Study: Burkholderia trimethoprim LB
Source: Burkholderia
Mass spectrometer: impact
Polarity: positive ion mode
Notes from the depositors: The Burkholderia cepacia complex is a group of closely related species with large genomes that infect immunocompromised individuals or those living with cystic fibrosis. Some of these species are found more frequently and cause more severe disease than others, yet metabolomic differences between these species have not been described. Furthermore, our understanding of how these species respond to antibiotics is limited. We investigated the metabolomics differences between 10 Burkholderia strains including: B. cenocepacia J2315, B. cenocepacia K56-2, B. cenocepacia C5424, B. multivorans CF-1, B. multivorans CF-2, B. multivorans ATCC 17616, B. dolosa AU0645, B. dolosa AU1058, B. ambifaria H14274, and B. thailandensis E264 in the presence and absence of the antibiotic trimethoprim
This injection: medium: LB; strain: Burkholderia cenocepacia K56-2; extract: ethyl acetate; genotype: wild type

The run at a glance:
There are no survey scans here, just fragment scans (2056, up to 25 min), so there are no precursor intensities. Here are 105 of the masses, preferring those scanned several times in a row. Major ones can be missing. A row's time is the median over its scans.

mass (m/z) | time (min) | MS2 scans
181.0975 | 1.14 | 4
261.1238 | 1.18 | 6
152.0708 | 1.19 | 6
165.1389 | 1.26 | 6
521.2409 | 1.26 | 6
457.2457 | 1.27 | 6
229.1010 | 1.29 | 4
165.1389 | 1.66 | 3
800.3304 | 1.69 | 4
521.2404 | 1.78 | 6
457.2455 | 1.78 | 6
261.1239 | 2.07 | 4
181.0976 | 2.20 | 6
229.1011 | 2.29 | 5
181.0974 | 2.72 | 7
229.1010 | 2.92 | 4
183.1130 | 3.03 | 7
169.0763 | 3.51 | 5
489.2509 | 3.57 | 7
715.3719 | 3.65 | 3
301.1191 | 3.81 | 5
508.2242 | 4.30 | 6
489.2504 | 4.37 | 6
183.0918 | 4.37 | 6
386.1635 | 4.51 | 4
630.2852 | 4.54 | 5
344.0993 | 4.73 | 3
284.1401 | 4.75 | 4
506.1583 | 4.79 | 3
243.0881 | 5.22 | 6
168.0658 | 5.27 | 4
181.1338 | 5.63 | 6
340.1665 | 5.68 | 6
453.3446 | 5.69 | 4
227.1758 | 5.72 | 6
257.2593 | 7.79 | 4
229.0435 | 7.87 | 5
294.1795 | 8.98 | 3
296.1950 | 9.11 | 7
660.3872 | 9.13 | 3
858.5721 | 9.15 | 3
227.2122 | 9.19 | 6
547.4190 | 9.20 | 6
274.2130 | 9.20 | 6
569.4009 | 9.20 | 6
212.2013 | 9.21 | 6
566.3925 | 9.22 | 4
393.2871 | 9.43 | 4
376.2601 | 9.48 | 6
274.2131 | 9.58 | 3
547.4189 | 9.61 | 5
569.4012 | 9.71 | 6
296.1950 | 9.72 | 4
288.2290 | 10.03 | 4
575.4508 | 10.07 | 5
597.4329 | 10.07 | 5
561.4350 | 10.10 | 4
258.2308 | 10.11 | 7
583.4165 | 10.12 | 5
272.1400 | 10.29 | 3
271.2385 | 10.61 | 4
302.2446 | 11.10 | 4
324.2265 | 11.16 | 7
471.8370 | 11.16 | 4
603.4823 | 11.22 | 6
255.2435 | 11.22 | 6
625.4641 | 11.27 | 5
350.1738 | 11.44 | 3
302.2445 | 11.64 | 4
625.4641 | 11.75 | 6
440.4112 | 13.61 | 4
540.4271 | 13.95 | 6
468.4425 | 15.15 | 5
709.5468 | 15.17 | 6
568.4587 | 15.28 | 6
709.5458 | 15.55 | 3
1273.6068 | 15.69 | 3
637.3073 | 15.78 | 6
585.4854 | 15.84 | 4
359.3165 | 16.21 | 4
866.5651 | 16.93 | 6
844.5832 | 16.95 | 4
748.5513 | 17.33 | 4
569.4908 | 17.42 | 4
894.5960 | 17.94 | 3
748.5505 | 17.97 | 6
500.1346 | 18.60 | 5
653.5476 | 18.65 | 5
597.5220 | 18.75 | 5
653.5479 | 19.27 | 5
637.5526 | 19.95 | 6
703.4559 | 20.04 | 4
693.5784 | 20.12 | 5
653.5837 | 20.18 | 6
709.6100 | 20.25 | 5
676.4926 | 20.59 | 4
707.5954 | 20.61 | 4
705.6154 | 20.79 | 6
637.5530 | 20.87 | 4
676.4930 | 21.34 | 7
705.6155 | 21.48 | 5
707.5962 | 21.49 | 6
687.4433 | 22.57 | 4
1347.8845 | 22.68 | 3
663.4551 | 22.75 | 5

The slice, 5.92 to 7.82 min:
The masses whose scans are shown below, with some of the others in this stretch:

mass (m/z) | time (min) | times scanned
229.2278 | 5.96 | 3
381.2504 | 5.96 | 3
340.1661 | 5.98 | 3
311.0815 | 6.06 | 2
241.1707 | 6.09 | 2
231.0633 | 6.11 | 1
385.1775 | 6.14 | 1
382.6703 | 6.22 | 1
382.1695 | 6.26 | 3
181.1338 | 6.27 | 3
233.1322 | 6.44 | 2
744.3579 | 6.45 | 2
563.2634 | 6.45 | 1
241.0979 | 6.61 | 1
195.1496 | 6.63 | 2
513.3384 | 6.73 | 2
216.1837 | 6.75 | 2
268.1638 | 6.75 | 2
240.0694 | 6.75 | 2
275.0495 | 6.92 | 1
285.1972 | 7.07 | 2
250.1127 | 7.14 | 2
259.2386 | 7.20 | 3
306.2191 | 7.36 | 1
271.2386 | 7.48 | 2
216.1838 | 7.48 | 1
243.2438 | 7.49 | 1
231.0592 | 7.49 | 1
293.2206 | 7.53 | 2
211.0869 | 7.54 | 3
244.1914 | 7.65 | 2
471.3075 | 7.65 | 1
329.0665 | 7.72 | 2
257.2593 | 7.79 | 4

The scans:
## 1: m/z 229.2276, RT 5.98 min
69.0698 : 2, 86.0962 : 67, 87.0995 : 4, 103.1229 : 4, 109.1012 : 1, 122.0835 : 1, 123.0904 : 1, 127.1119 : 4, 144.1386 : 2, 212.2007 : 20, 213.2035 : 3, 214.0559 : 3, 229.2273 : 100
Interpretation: Assigned product ions: 212.2007 C13H26NO+, 103.1229 C5H15N2+, 86.0962 C5H12N+. [M+H]+ of C13H28N2O; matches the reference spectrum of CCCCCCCC(=O)NCCCCCN.

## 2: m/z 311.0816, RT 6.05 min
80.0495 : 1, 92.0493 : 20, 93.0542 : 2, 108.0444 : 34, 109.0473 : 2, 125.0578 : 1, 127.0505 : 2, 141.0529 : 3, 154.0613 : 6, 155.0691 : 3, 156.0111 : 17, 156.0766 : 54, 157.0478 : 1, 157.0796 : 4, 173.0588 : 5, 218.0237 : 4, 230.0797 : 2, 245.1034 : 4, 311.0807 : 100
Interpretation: Fragments: 156.0766 C6H10N3O2+, 108.0444 C6H6NO+, 92.0493 C6H6N+. Putatively Sulfadimethoxine (C12H14N4O4S, [M+H]+): COc1cc(NS(=O)(=O)c2ccc(N)cc2)nc(OC)n1 Could also be Sulfadoxine (COc1ncnc(NS(=O)(=O)c2ccc(N)cc2)c1OC). Class: Benzene and substituted derivatives.

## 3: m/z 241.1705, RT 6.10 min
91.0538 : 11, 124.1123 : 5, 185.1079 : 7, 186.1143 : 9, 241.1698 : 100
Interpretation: Fragment formulas: 185.1079 C12H13N2+, 124.1123 C8H14N+, 91.0538 C7H7+. Ion formula C16H21N2+; adduct and structure open. (p = 0.99)

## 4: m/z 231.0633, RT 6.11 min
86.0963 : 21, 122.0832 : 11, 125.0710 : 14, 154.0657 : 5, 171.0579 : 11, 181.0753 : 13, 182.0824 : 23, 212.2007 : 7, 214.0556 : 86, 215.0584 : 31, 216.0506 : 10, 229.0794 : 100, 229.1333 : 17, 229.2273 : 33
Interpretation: Fragments with one fitting formula: 125.0710 C6H9N2O+, 86.0963 C5H12N+. Commonly read as 86.0963 (leucine or isoleucine immonium), though other structures fit. Formula: undetermined. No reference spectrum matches.

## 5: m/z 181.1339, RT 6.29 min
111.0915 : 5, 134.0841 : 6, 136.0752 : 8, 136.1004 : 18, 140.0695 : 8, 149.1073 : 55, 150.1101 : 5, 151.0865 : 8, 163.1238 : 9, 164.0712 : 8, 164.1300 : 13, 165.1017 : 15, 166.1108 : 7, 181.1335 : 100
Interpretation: Neutral losses: H2O to 163.1238, CH4O to 149.1073, C2H7N to 136.0752. Fragments: 165.1017 C9H13N2O+, 151.0865 C8H11N2O+, 149.1073 C9H13N2+, 136.0752 C8H10NO+. Likely formula C10H16N2O ([M+H]+, ion C10H17N2O+). (p = 0.90).
Chance of each structure for C10H16N2O [M+H]+: 36% 1-oxido-2,5-di(propan-2-yl)pyrazin-1-ium, CC(C)c1c[n+]([O-])c(C(C)C)cn1; 64% other

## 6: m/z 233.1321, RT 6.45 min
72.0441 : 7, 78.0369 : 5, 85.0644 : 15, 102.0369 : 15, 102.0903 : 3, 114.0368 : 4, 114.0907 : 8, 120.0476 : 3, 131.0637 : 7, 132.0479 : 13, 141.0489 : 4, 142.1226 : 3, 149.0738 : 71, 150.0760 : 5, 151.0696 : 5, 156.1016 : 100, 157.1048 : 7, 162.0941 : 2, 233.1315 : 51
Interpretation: Assigned product ions: 156.1016 C8H14NO2+, 149.0738 C5H13N2OS+, 102.0369 C4H8NS+, 85.0644 C5H9O+. Likely formula C10H20N2O2S ([M+H]+, ion C10H21N2O2S+). (p = 0.95). Class: Carboxylic acids and derivatives.
Chance of each structure for C10H20N2O2S [M+H]+: 15% CCC(C)C(=O)NCCC(=O)NCCS (in silico); 85% other

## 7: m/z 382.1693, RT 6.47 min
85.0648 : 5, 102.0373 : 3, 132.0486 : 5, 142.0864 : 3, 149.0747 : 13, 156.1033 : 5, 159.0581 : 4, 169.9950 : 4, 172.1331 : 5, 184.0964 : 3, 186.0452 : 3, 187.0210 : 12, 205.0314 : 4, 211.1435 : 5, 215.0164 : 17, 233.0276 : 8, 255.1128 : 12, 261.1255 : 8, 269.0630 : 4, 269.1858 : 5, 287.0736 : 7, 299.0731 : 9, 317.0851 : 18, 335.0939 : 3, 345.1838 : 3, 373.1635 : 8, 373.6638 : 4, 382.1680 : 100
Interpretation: Fragments with one fitting formula: 172.1331 C9H18NO2+, 142.0864 C7H12NO2+, 85.0648 C5H9O+. Formula: undetermined. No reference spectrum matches.

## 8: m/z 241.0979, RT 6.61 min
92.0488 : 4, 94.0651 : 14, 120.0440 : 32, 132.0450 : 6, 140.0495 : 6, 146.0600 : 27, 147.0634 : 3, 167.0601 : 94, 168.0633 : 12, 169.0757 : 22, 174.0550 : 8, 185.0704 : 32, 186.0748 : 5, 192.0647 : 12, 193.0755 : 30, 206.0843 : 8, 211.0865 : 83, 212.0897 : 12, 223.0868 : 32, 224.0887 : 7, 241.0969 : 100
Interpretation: Assigned ions: 211.0865 C13H11N2O+, 185.0704 C11H9N2O+, 167.0601 C11H7N2+. Likely formula C14H12N2O2 ([M+H]+, ion C14H13N2O2+). (p = 0.96).
Chance of each structure for C14H12N2O2 [M+H]+: 19% 3-hydroxy-1-(9H-pyrido[3,4-b]indol-1-yl)propan-1-one, O=C(CCO)c1nccc2c1[nH]c1ccccc12 (in silico); 81% other

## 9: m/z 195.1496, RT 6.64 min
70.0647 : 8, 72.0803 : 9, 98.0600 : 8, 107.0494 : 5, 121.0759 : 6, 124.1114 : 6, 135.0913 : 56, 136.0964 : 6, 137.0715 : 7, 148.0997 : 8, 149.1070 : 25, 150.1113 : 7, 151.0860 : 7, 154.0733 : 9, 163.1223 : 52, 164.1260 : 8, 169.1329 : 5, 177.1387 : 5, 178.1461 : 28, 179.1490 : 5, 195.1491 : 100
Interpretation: Fragment formulas: 163.1223 C10H15N2+, 149.1070 C9H13N2+, 135.0913 C8H11N2+, 72.0803 C4H10N+. Ion formula C11H19N2O+; adduct and structure open. (p = 1.00) Class: Diazines.

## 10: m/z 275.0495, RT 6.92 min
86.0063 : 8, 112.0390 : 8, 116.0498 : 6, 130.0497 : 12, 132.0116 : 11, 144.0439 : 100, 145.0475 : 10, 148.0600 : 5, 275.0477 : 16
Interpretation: Fragment formulas: 144.0439 C9H6NO+, 132.0116 C4H6NO2S+, 112.0390 C5H6NO2+, 86.0063 C3H4NS+. Likely formula C13H10N2O3S ([M+H]+, ion C13H11N2O3S+). (p = 0.97).
Chance of each structure for C13H10N2O3S [M+H]+: 49% Indolokine A4, O=C(C1=NC(C(=O)O)CS1)c1c[nH]c2ccccc12; 51% other

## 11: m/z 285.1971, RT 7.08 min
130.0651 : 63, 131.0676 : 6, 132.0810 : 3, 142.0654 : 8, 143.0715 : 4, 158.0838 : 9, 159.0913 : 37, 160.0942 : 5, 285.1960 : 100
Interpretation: Peaks explained: 159.0913 C10H11N2+, 142.0654 C10H8N+, 130.0651 C9H8N+. Likely formula C18H24N2O ([M+H]+, ion C18H25N2O+). (p = 0.94). Class: Quinolines and derivatives.
Chance of each structure for C18H24N2O [M+H]+: 13% CCCCCCCC(=O)NCc1ccnc2ccccc12 (in silico); 87% other

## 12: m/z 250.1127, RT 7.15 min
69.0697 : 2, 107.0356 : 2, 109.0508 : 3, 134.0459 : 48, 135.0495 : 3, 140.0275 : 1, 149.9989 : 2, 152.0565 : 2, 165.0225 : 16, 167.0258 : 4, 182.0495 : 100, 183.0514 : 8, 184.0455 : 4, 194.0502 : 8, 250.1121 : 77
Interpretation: Likely formula C11H15N5S ([M+H]+, ion C11H16N5S+). (p = 0.98). Class: Imidazopyrimidines.
Chance of each structure for C11H15N5S [M+H]+: 34% N-(3-methylbut-2-enyl)-2-methylsulfanyl-7H-purin-6-amine, CSc1nc(NCC=C(C)C)c2[nH]cnc2n1; 66% other

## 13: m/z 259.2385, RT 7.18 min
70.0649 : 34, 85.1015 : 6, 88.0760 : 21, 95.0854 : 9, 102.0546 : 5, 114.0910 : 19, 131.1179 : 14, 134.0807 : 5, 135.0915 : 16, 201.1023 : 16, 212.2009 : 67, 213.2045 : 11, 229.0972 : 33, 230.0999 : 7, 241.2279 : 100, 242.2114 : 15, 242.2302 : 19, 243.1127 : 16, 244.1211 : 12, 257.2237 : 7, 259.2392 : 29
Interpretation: Assigned ions: 241.2279 C14H29N2O+, 212.2009 C13H26NO+, 88.0760 C4H10NO+, 70.0649 C4H8N+. Likely formula C14H30N2O2 ([M+H]+, ion C14H31N2O2+). (p = 0.85)

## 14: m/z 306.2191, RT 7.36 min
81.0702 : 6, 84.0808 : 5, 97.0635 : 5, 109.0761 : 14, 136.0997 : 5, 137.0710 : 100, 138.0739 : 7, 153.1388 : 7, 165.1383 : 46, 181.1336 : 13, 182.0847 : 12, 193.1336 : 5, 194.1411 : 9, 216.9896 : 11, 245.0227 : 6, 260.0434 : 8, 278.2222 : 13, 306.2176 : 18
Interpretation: Neutral losses: CO to 278.2222. Fragments: 165.1383 C10H17N2+, 137.0710 C7H9N2O+. Tentative composition C17H28N3O2+. (p = 0.68)

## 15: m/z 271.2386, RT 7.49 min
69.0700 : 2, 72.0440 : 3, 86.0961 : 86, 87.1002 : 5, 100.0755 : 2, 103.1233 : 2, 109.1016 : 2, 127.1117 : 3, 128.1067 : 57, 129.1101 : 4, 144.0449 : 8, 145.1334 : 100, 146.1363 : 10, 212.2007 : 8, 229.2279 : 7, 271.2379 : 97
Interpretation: Peaks explained: 212.2007 C13H26NO+, 145.1334 C7H17N2O+, 128.1067 C7H14NO+, 86.0961 C5H12N+. Likely formula C15H30N2O2 ([M+H]+, ion C15H31N2O2+). (p = 0.99).
Chance of each structure for C15H30N2O2 [M+H]+: 22% CCCCCCCC(=O)NCCCCCNC(C)=O (in silico); 78% other

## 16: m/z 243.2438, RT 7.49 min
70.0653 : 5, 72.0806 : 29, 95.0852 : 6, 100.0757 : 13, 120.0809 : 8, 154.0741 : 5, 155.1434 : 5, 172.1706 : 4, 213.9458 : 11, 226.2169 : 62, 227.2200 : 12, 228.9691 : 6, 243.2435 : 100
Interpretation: Assigned product ions: 226.2169 C14H28NO+, 100.0757 C5H10NO+, 95.0852 C7H11+, 72.0806 C4H10N+. Likely formula C14H30N2O ([M+H]+, ion C14H31N2O+). (p = 0.98)

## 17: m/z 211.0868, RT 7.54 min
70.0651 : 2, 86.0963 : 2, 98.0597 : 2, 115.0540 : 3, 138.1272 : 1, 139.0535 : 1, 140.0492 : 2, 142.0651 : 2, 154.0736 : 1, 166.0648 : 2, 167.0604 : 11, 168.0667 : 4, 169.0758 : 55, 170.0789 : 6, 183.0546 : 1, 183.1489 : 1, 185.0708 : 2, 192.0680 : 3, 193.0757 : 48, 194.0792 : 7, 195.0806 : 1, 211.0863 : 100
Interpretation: Neutral losses: H2O (water) to 193.0757. [M+H]+ of 1-acetyl beta carboline (C13H10N2O); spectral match. CC(=O)c1nccc2c1[nH]c1ccccc12. Compound class: Alkaloids and derivatives / Harmala alkaloids.

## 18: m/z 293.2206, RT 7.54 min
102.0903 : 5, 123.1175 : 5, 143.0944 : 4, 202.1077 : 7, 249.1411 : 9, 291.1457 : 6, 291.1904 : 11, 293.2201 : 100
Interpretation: Appears at about the same time as scan 15, and the two masses fit one molecule, C15H30N2O2, as [M+H]+ there and [M+Na]+ here. The ion is then C15H30N2NaO2+.

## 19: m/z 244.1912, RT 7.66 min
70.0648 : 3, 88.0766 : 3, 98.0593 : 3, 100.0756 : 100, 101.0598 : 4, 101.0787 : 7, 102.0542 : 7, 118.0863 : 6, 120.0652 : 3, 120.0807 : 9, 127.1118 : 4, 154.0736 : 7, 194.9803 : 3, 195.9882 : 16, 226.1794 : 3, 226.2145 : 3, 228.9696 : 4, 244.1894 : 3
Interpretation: Assigned ions: 120.0807 C8H10N+, 100.0756 C5H10NO+. Likely formula C13H25NO3 ([M+H]+, ion C13H26NO3+). (p = 0.96).
Chance of each structure for C13H25NO3 [M+H]+: 26% Val-C8:0, CCCCCCCC(=O)NC(C(=O)O)C(C)C; 5% 5-(octanoylamino)pentanoic acid, CCCCCCCC(=O)NCCCCC(=O)O (in silico); 69% other

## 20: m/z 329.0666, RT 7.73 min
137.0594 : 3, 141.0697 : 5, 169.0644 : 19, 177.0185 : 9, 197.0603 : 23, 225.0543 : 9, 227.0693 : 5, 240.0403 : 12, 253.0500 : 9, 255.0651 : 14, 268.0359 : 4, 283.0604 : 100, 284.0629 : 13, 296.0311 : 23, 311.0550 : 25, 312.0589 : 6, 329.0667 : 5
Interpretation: Fragment formulas: 311.0550 C17H11O6+, 283.0604 C16H11O5+, 197.0603 C13H9O2+. Likely formula C17H12O7 ([M+H]+, ion C17H13O7+). (p = 0.95)

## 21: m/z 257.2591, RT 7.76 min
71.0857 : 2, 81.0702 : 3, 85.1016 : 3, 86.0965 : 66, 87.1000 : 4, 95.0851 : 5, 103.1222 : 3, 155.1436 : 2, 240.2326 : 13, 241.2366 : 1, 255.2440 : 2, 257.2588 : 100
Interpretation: Fragments: 240.2326 C15H30NO+, 95.0851 C7H11+, 86.0965 C5H12N+. Level 2: C15H32N2O | [M+H]+ | CCCCCCCCCC(=O)NCCCCCN

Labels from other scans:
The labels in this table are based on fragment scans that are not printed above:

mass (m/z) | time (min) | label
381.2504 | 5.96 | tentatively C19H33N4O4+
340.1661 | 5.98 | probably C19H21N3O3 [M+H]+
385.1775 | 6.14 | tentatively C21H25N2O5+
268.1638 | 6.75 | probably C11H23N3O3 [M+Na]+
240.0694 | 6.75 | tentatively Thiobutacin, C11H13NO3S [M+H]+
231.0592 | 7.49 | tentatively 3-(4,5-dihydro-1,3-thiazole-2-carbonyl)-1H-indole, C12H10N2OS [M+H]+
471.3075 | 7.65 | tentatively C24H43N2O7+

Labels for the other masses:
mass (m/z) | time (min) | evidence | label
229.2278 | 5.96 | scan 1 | putatively CCCCCCCC(=O)NCCCCCN, C13H28N2O [M+H]+
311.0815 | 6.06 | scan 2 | putatively Sulfadimethoxine or an isomer, C12H14N4O4S [M+H]+, often an added standard
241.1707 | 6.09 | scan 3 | C16H21N2+
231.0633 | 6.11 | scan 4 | unassigned
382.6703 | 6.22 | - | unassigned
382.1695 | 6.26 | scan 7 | unassigned
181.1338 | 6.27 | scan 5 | probably C10H16N2O [M+H]+
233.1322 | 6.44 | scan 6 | probably C10H20N2O2S [M+H]+
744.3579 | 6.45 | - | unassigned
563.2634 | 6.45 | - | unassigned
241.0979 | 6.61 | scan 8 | probably C14H12N2O2 [M+H]+
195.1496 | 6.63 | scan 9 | C11H19N2O+
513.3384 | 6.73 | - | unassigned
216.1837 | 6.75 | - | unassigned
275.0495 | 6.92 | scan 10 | probably C13H10N2O3S [M+H]+
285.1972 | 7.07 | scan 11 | probably C18H24N2O [M+H]+
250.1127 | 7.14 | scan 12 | probably C11H15N5S [M+H]+
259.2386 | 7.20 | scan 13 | probably C14H30N2O2 [M+H]+
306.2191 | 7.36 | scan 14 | tentatively C17H28N3O2+
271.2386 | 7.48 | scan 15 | probably C15H30N2O2 [M+H]+
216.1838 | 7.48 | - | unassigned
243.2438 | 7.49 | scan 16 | probably C14H30N2O [M+H]+
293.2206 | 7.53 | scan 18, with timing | probably [M+Na]+ of the molecule that gives 271.2386 (C15H30N2O2)
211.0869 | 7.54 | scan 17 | putatively 1-acetyl beta carboline, C13H10N2O [M+H]+
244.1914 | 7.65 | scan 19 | probably C13H25NO3 [M+H]+
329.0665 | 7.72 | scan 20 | probably C17H12O7 [M+H]+
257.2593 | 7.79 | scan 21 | putatively CCCCCCCCCC(=O)NCCCCCN, C15H32N2O [M+H]+

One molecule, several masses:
- At 7.48 min, 2 masses probably come from one molecule, C15H30N2O2: 271.2386 [M+H]+ and 293.2206 [M+Na]+.